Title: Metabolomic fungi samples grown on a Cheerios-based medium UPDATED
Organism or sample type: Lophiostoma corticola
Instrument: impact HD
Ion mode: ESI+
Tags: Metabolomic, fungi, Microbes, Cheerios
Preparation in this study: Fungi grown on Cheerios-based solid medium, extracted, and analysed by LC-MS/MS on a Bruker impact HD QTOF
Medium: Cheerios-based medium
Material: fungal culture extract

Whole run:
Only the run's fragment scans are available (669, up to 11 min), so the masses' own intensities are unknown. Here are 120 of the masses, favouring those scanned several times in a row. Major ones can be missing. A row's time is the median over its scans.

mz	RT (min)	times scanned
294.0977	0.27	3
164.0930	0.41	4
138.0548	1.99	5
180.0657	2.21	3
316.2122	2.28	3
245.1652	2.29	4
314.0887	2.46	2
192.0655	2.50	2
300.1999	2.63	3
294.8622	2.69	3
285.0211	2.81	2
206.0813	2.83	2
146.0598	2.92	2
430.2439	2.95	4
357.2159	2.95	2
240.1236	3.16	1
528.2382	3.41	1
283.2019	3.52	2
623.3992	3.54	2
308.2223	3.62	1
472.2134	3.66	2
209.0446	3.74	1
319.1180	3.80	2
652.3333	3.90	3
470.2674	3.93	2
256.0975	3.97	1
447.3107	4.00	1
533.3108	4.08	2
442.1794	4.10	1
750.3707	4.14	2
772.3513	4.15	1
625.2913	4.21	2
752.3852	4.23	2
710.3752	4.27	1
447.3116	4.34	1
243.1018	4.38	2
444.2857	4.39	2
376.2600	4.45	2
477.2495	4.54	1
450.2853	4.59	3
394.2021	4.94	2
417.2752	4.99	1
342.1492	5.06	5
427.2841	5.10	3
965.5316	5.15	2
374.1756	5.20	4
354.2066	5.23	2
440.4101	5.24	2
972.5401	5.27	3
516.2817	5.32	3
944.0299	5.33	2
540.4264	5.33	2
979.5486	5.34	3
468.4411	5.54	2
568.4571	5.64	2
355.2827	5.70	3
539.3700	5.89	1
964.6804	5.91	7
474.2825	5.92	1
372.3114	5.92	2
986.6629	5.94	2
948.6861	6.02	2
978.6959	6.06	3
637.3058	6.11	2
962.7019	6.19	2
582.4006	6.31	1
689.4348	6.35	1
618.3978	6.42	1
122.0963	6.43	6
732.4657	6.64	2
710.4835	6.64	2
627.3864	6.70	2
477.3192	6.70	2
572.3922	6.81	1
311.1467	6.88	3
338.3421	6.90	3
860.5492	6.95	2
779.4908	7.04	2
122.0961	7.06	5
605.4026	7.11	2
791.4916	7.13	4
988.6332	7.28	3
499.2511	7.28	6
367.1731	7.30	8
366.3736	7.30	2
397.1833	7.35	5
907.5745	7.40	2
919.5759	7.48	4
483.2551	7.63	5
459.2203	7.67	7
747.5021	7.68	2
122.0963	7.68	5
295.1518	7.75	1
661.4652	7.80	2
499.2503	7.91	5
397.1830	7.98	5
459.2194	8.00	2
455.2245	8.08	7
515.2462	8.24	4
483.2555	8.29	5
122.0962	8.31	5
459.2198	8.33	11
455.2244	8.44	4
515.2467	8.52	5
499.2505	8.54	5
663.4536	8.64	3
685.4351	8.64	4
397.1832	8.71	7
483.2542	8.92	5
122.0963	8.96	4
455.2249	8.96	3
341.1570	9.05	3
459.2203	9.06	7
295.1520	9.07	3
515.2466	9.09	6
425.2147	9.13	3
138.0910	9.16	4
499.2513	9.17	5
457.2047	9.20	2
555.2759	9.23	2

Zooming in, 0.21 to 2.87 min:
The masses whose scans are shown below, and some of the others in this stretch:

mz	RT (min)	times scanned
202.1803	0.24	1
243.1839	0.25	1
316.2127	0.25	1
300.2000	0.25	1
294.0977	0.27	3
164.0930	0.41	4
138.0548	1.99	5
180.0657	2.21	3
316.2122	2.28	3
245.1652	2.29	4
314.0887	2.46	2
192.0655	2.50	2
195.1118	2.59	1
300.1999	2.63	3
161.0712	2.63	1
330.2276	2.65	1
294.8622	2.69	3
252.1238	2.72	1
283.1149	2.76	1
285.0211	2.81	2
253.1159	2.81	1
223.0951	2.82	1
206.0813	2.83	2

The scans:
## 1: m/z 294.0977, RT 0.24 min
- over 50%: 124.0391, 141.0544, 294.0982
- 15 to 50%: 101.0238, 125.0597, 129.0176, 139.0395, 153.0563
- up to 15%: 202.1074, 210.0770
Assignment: Formula only (level 4): C14H15NO6, [M+H]+.

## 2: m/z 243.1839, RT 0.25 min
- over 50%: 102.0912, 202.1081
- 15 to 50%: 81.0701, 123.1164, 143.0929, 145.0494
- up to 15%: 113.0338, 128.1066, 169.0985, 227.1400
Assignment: Fragments with one fitting formula: 123.1164 C9H15+, 81.0701 C6H9+.

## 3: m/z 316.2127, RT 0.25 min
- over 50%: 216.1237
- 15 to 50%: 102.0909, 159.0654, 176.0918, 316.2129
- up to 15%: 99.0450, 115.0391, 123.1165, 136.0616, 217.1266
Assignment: [M+H]+ of C16H29NO5; a weak lead is COC(=O)CCC(=O)OCCN1C(C)(C)CC(O)CC1(C)C or something close to it. (p = 0.52).
Candidates for C16H29NO5 [M+H]+, with the chance of each:
37% COC(=O)CCC(=O)OCCN1C(C)(C)CC(O)CC1(C)C
6% C=C(CC(=O)OC)OOCCN1C(C)(C)CC(O)CC1(C)C
3% COC(=O)CCC(=O)OCCN1C(C)(C)CCC(O)C1(C)C
54% none of these

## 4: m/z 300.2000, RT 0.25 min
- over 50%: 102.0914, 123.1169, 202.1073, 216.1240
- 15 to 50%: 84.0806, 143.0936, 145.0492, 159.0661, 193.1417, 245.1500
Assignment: Reads as magnesium adduct ion (MgC12H31NO4Na+). (p = 0.56)

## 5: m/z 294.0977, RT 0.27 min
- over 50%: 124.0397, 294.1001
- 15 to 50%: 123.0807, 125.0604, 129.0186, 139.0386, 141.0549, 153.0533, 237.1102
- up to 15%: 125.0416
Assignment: Fragments with one fitting formula: 141.0549 C7H9O3+, 129.0186 C5H5O4+, 125.0604 C7H9O2+, 124.0397 C6H6NO2+.

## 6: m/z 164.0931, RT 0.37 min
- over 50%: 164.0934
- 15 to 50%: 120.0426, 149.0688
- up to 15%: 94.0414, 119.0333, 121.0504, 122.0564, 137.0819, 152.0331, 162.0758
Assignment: Mass differences fit HCN to 137.0819. Tentative composition C7H10N5+. This spectrum alone may not be enough to confirm it. (p = 0.69).
Candidates for C7H9N5 [M+H]+, with the chance of each:
42% 6-dimethylaminopurine, CN(C)c1ncnc2nc[nH]c12
58% none of these

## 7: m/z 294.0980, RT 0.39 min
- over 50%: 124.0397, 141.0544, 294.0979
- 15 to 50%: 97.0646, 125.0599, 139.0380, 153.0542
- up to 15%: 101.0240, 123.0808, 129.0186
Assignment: Fragments with one fitting formula: 129.0186 C5H5O4+, 125.0599 C7H9O2+, 124.0397 C6H6NO2+, 101.0240 C4H5O3+, 97.0646 C6H9O+.

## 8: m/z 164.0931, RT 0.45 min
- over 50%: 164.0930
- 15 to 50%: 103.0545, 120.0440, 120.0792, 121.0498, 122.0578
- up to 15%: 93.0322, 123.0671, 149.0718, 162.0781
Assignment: Tentative composition C7H10N5+. This spectrum alone may not be enough to confirm it.

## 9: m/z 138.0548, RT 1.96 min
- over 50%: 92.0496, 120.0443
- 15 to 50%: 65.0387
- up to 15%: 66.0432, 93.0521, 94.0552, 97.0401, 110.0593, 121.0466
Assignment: Neutral losses: H2O (water) to 120.0443, CH2O2 (formic acid (or H2O + CO)) to 92.0496. Putatively 2-Aminobenzoic acid (C7H7NO2, [M+H]+): Nc1ccccc1C(=O)O Alternative with the same formula: 2-Pyridylacetic acid (O=C(O)Cc1ccccn1). (Benzenoids > Benzene and substituted derivatives)

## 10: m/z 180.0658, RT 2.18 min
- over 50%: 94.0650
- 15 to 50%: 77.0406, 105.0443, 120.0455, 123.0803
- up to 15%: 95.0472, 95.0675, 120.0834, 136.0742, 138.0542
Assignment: Mass differences fit C2H4O2 to 120.0455, C3H2O3 to 94.0650. Fragments with one fitting formula: 105.0443 C6H5N2+, 94.0650 C6H8N+.

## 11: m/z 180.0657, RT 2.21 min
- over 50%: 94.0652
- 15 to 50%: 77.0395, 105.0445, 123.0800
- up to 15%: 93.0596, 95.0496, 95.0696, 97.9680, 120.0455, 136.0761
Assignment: Mass differences fit C2H4O2 to 120.0455, C3H2O3 to 94.0652. Fragments with one fitting formula: 136.0761 C8H10NO+, 105.0445 C6H5N2+, 95.0496 C6H7O+, 94.0652 C6H8N+.

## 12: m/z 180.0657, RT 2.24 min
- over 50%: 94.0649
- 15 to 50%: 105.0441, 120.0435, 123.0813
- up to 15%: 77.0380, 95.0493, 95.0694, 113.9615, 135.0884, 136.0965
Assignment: Mass differences fit C2H4O2 to 120.0435, C3H2O3 to 94.0649. Ranked ion formulas (unconfirmed): C9H10NO3+ 0.81. If right, neutral C9H9NO3, [M+H]+. Assuming C9H10NO3+: assigned ions: 120.0435 C7H6NO+, 94.0649 C6H8N+. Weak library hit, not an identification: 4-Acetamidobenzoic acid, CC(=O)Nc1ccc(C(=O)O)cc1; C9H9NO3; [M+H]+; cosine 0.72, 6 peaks.

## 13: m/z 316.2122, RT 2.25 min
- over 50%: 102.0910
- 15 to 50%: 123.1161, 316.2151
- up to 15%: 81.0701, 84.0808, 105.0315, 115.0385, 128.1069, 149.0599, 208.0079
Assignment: Assigned ions: 149.0599 C9H9O2+, 123.1161 C9H15+, 115.0385 C5H7O3+, 102.0910 C5H12NO+. Likely formula C16H29NO5 ([M+H]+, ion C16H30NO5+). (p = 0.88). Likely class: Fatty Acyls.
Candidates for C16H29NO5 [M+H]+, with the chance of each:
11% COC(=O)CCC(=O)OCCN1C(C)(C)CC(O)CC1(C)C
3% CC1(C)CC(OC(=O)CCCC(=O)O)CC(C)(C)N1CCO (in silico)
3% COC(=O)CCC(=O)OC1CC(C)(C)N(CCO)C(C)(C)C1 (in silico)
83% none of these

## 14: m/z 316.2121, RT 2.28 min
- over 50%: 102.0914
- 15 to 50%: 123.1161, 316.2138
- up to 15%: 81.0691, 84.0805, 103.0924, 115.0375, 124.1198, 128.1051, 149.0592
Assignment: Likely formula C16H29NO5 ([M+H]+, ion C16H30NO5+). A better scan would help confirm this. (p = 0.83).
Candidates for C16H29NO5 [M+H]+, with the chance of each:
17% COC(=O)CCC(=O)OCCN1C(C)(C)CC(O)CC1(C)C
4% COC(=O)CCC(=O)OC1CC(C)(C)N(CCO)C(C)(C)C1 (in silico)
79% none of these

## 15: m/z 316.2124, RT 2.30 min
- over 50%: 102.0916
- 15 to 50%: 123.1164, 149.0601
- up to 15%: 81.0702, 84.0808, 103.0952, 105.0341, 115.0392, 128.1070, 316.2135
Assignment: Assigned ions: 149.0601 C9H9O2+, 123.1164 C9H15+, 115.0392 C5H7O3+, 102.0916 C5H12NO+. Likely formula C16H29NO5 ([M+H]+, ion C16H30NO5+). (p = 0.89). Likely class: Fatty Acyls.
Candidates for C16H29NO5 [M+H]+, with the chance of each:
11% COC(=O)CCC(=O)OCCN1C(C)(C)CC(O)CC1(C)C
3% CC1(C)CC(OC(=O)CCCC(=O)O)CC(C)(C)N1CCO (in silico)
3% COC(=O)CCC(=O)OC1CC(C)(C)N(CCO)C(C)(C)C1 (in silico)
83% none of these

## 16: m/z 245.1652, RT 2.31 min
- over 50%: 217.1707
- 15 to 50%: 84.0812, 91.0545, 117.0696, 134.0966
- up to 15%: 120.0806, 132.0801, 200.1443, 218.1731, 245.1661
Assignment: Peaks explained: 217.1707 C14H21N2+, 134.0966 C9H12N+, 84.0812 C5H10N+. Likely formula C15H20N2O ([M+H]+, ion C15H21N2O+). (p = 0.96). Likely class: Carboxylic acids and derivatives.
Candidates for C15H20N2O [M+H]+, with the chance of each:
36% Verruculotoxin, OC1=NC(Cc2ccccc2)CN2CCCCC12
64% none of these

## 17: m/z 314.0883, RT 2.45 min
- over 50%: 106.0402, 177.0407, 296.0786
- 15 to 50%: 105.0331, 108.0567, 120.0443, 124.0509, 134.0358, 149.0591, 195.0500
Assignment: Mass differences fit H2O to 296.0786. Fragments: 296.0786 C14H10N5O3+, 177.0407 C7H5N4O2+, 149.0591 C9H9O2+, 120.0443 C7H6NO+, 106.0402 C5H4N3+, 105.0331 C7H5O+. Likely 4-[(2,4-dioxo-1H-pteridin-6-yl)methylamino]benzoic acid, O=C(O)c1ccc(NCc2cnc3[nH]c(=O)[nH]c(=O)c3n2)cc1 (C14H11N5O4, [M+H]+). (p = 0.72). Likely class: Pteridines and derivatives.
Candidates for C14H11N5O4 [M+H]+, with the chance of each:
72% 4-[(2,4-dioxo-1H-pteridin-6-yl)methylamino]benzoic acid, O=C(O)c1ccc(NCc2cnc3[nH]c(=O)[nH]c(=O)c3n2)cc1
28% none of these

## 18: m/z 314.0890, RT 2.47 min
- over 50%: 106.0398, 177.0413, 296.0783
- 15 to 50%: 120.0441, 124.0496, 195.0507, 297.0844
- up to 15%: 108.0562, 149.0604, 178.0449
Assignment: Mass differences fit H2O to 296.0783. Assigned ions: 296.0783 C14H10N5O3+, 177.0413 C7H5N4O2+, 106.0398 C5H4N3+. Likely 4-[(2,4-dioxo-1H-pteridin-6-yl)methylamino]benzoic acid, O=C(O)c1ccc(NCc2cnc3[nH]c(=O)[nH]c(=O)c3n2)cc1 (C14H11N5O4, [M+H]+). (p = 0.74). Likely class: Pteridines and derivatives.
Candidates for C14H11N5O4 [M+H]+, with the chance of each:
74% 4-[(2,4-dioxo-1H-pteridin-6-yl)methylamino]benzoic acid, O=C(O)c1ccc(NCc2cnc3[nH]c(=O)[nH]c(=O)c3n2)cc1
26% none of these

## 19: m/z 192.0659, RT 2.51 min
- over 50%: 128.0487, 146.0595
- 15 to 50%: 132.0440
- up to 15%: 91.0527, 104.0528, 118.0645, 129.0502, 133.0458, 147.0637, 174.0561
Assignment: Mass differences fit CH2O2 to 146.0595, C2H4O2 to 132.0440, CH2O2 + H2O to 128.0487. Likely formula C10H9NO3 ([M+H]+, ion C10H10NO3+). A better scan would help confirm this. (p = 0.93).
Candidates for C10H9NO3 [M+H]+, with the chance of each:
20% (2-oxo-2,3-dihydro-1H-indol-3-yl)acetic acid, O=C(O)CC1C(O)=Nc2ccccc21
6% 3-oxo-2,4-dihydro-1H-quinoline-2-carboxylic acid, O=C(O)C1Nc2ccccc2CC1=O
3% 2-oxo-1,2,3,4-tetrahydroquinoline-4-carboxylic acid, O=C(O)C1CC(O)=Nc2ccccc21
3% 5-hydroxyindole-3-acetic acid, O=C(O)Cc1c[nH]c2ccc(O)cc12
68% none of these

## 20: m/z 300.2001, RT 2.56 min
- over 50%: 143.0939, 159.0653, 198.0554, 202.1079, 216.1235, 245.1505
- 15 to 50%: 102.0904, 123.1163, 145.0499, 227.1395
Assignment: Fragments with one fitting formula: 123.1163 C9H15+.

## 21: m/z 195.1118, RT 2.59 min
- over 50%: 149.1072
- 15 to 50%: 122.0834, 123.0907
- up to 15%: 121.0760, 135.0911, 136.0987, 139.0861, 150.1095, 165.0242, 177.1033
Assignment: Mass differences fit CH2O2 to 149.1072, C2H4O2 to 135.0911. Fragments with one fitting formula: 149.1072 C9H13N2+, 135.0911 C8H11N2+, 121.0760 C7H9N2+.

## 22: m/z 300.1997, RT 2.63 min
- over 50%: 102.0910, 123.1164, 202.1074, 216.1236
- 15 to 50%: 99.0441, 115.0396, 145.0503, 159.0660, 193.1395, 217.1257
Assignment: Reads as magnesium adduct ion (MgC12H31NO4Na+). (p = 0.56)

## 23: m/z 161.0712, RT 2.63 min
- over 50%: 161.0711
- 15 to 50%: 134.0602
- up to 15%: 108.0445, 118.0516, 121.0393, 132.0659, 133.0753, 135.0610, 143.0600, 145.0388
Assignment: Mass differences fit H2O to 143.0600, HCN to 134.0602, CO to 133.0753. Likely formula C9H8N2O ([M+H]+, ion C9H9N2O+). A better scan would help confirm this. (p = 0.92).
Candidates for C9H8N2O [M+H]+, with the chance of each:
47% 3-methylquinazolin-4-one, Cn1cnc2ccccc2c1=O
53% none of these

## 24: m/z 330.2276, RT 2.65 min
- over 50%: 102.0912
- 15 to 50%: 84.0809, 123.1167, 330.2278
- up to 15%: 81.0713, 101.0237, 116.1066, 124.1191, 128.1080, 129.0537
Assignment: Assigned product ions: 123.1167 C9H15+, 102.0912 C5H12NO+, 84.0809 C5H10N+. Likely formula C17H31NO5 ([M+H]+, ion C17H32NO5+). (p = 0.77).
Candidates for C17H31NO5 [M+H]+, with the chance of each:
19% CCOC(=O)CCC(=O)OC1CC(C)(C)N(CCO)C(C)(C)C1 (in silico)
81% none of these

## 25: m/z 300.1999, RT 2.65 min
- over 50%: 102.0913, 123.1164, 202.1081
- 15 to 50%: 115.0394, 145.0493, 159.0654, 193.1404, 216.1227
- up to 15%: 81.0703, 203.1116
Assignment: Reads as magnesium adduct ion (MgC12H31NO4Na+). (p = 0.56)

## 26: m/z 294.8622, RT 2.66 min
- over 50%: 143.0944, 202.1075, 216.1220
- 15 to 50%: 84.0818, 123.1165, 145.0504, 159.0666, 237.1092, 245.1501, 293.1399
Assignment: Unknown.

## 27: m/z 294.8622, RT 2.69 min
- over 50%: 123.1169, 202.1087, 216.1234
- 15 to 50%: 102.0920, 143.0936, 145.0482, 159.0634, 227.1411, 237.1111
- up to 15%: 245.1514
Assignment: Not annotated.

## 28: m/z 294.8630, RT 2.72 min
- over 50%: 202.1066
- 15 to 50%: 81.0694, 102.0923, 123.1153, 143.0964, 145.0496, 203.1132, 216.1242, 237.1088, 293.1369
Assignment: Fragments with one fitting formula: 81.0694 C6H9+.

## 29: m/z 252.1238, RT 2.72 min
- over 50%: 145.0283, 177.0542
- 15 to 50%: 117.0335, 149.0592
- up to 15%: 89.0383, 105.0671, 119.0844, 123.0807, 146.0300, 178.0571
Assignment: Reads as calcium adduct ion (CaC7H22N3O4+). (p = 0.59)

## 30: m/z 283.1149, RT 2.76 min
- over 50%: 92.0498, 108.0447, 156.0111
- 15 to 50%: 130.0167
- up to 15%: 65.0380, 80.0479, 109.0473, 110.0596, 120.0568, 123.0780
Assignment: Fragments with one fitting formula: 108.0447 C6H6NO+, 92.0498 C6H6N+, 65.0380 C5H5+.

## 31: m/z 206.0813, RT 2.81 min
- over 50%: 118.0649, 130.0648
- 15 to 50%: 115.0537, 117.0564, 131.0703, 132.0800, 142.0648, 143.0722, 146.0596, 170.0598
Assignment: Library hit: Indolelactic acid; C11H11NO3; [M+H]+; O=C(O)C(O)Cc1c[nH]c2ccccc12. Belongs to Organoheterocyclic compounds > Indoles and derivatives.

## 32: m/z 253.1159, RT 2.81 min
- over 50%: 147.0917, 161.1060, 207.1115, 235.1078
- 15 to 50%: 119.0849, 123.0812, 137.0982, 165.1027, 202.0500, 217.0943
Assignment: Mass differences fit 2 H2O to 217.0943. Fragments with one fitting formula: 119.0849 C9H11+.

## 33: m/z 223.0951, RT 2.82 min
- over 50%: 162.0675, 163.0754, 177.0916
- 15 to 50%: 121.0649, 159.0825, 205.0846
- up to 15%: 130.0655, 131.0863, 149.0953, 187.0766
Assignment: Fragments: 177.0916 C11H13O2+, 163.0754 C10H11O2+, 121.0649 C8H9O+. The ion is C12H15O4+. (p = 0.92)

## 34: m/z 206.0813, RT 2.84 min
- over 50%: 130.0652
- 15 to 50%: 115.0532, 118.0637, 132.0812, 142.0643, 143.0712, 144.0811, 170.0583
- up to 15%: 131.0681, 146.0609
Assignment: Mass differences fit C2H4O2 to 146.0609, CH2O2 + H2O to 142.0643, C2H2O3 to 132.0812. Tentative composition C11H12NO3+. This ion alone may not settle the call.

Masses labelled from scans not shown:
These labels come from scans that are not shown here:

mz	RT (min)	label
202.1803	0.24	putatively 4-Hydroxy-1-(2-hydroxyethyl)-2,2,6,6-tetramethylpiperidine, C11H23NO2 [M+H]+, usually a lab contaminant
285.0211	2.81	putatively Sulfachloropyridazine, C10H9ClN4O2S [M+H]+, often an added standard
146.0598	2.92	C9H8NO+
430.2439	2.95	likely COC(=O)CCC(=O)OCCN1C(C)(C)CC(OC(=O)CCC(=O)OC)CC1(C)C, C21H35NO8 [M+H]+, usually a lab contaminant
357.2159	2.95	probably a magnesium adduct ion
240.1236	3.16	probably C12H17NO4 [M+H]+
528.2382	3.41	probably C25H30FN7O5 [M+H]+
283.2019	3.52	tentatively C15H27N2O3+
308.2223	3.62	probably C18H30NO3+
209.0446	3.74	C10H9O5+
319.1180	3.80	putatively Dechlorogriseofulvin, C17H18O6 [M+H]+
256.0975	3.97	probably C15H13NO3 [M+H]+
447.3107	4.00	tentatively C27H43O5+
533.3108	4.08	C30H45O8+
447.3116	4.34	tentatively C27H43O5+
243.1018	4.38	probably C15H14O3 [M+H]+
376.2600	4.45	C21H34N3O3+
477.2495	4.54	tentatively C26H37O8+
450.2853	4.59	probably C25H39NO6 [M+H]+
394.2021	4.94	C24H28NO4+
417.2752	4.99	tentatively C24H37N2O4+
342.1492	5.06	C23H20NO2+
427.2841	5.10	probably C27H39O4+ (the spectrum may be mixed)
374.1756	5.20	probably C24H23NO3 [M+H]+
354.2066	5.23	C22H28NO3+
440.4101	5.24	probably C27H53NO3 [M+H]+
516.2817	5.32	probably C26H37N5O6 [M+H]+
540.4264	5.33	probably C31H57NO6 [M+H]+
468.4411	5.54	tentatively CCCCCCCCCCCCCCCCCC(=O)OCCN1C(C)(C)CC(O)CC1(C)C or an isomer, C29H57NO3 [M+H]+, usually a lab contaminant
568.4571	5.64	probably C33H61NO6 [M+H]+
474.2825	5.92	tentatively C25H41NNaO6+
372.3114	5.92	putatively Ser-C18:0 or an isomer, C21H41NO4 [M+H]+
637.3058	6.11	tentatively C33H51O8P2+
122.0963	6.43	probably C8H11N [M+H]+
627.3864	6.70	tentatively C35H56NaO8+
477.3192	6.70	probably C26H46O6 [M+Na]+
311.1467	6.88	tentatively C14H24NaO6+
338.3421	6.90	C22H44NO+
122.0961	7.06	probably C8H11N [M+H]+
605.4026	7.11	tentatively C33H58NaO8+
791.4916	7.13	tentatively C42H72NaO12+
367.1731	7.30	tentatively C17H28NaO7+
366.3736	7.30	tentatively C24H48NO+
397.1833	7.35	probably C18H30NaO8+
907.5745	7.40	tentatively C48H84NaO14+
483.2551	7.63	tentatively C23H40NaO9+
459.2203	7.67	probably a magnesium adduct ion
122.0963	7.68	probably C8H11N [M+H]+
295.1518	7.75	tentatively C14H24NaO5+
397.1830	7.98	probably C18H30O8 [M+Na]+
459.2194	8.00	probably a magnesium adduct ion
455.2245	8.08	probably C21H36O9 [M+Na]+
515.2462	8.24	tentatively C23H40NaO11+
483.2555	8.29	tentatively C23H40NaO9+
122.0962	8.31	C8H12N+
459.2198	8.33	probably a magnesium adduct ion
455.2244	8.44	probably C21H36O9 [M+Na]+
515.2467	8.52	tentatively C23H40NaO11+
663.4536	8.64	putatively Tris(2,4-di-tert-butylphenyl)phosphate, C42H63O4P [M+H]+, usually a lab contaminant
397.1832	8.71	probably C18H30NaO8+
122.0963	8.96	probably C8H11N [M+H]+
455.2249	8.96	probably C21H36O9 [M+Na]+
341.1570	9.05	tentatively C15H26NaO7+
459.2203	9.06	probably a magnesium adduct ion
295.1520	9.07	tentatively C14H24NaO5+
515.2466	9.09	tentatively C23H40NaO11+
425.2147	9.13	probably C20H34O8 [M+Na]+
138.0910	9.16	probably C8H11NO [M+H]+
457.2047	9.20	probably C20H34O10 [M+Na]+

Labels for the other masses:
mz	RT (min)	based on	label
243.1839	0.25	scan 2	not assigned
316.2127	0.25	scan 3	tentatively COC(=O)CCC(=O)OCCN1C(C)(C)CC(O)CC1(C)C or an isomer, C16H29NO5 [M+H]+, usually a lab contaminant
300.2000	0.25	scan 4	probably a magnesium adduct ion
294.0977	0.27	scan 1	probably C14H15NO6 [M+H]+
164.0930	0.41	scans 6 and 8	tentatively C7H10N5+
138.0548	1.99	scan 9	putatively 2-Aminobenzoic acid or an isomer, C7H7NO2 [M+H]+
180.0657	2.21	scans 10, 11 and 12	not assigned
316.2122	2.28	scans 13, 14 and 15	probably C16H29NO5 [M+H]+
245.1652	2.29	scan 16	probably C15H20N2O [M+H]+
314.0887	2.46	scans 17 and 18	likely 4-[(2,4-dioxo-1H-pteridin-6-yl)methylamino]benzoic acid, C14H11N5O4 [M+H]+
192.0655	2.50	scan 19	probably C10H9NO3 [M+H]+
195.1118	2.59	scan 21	not assigned
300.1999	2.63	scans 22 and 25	probably a magnesium adduct ion
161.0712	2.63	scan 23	probably C9H8N2O [M+H]+
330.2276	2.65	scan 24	probably C17H31NO5 [M+H]+
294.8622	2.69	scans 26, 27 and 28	not assigned
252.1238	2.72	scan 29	probably a calcium adduct ion
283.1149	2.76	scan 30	not assigned
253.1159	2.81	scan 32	not assigned
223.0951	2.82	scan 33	C12H15O4+
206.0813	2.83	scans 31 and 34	putatively Indolelactic acid, C11H11NO3 [M+H]+
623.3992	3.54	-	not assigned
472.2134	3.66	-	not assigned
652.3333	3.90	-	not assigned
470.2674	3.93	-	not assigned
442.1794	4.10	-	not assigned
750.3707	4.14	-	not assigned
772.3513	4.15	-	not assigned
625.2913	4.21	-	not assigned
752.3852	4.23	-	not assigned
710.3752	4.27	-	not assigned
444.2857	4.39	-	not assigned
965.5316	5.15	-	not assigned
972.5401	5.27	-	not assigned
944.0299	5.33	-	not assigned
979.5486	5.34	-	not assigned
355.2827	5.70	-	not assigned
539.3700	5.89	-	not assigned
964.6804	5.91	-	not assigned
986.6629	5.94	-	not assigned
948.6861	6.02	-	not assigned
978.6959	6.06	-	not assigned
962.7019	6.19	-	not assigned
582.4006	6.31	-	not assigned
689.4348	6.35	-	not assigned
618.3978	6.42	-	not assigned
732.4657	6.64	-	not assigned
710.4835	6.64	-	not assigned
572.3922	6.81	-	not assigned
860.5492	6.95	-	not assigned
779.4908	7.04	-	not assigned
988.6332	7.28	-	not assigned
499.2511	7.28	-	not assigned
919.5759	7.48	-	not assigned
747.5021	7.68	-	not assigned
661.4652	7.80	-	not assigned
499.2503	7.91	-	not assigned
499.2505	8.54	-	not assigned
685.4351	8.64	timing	probably [M+Na]+ of the molecule that gives 663.4536 (putatively Tris(2,4-di-tert-butylphenyl)phosphate), usually a lab contaminant
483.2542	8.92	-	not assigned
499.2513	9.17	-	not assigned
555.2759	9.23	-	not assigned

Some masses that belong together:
- At 8.64 min, 2 masses probably come from one molecule, putatively Tris(2,4-di-tert-butylphenyl)phosphate (C42H63O4P), usually a lab contaminant: 663.4536 [M+H]+ and 685.4351 [M+Na]+.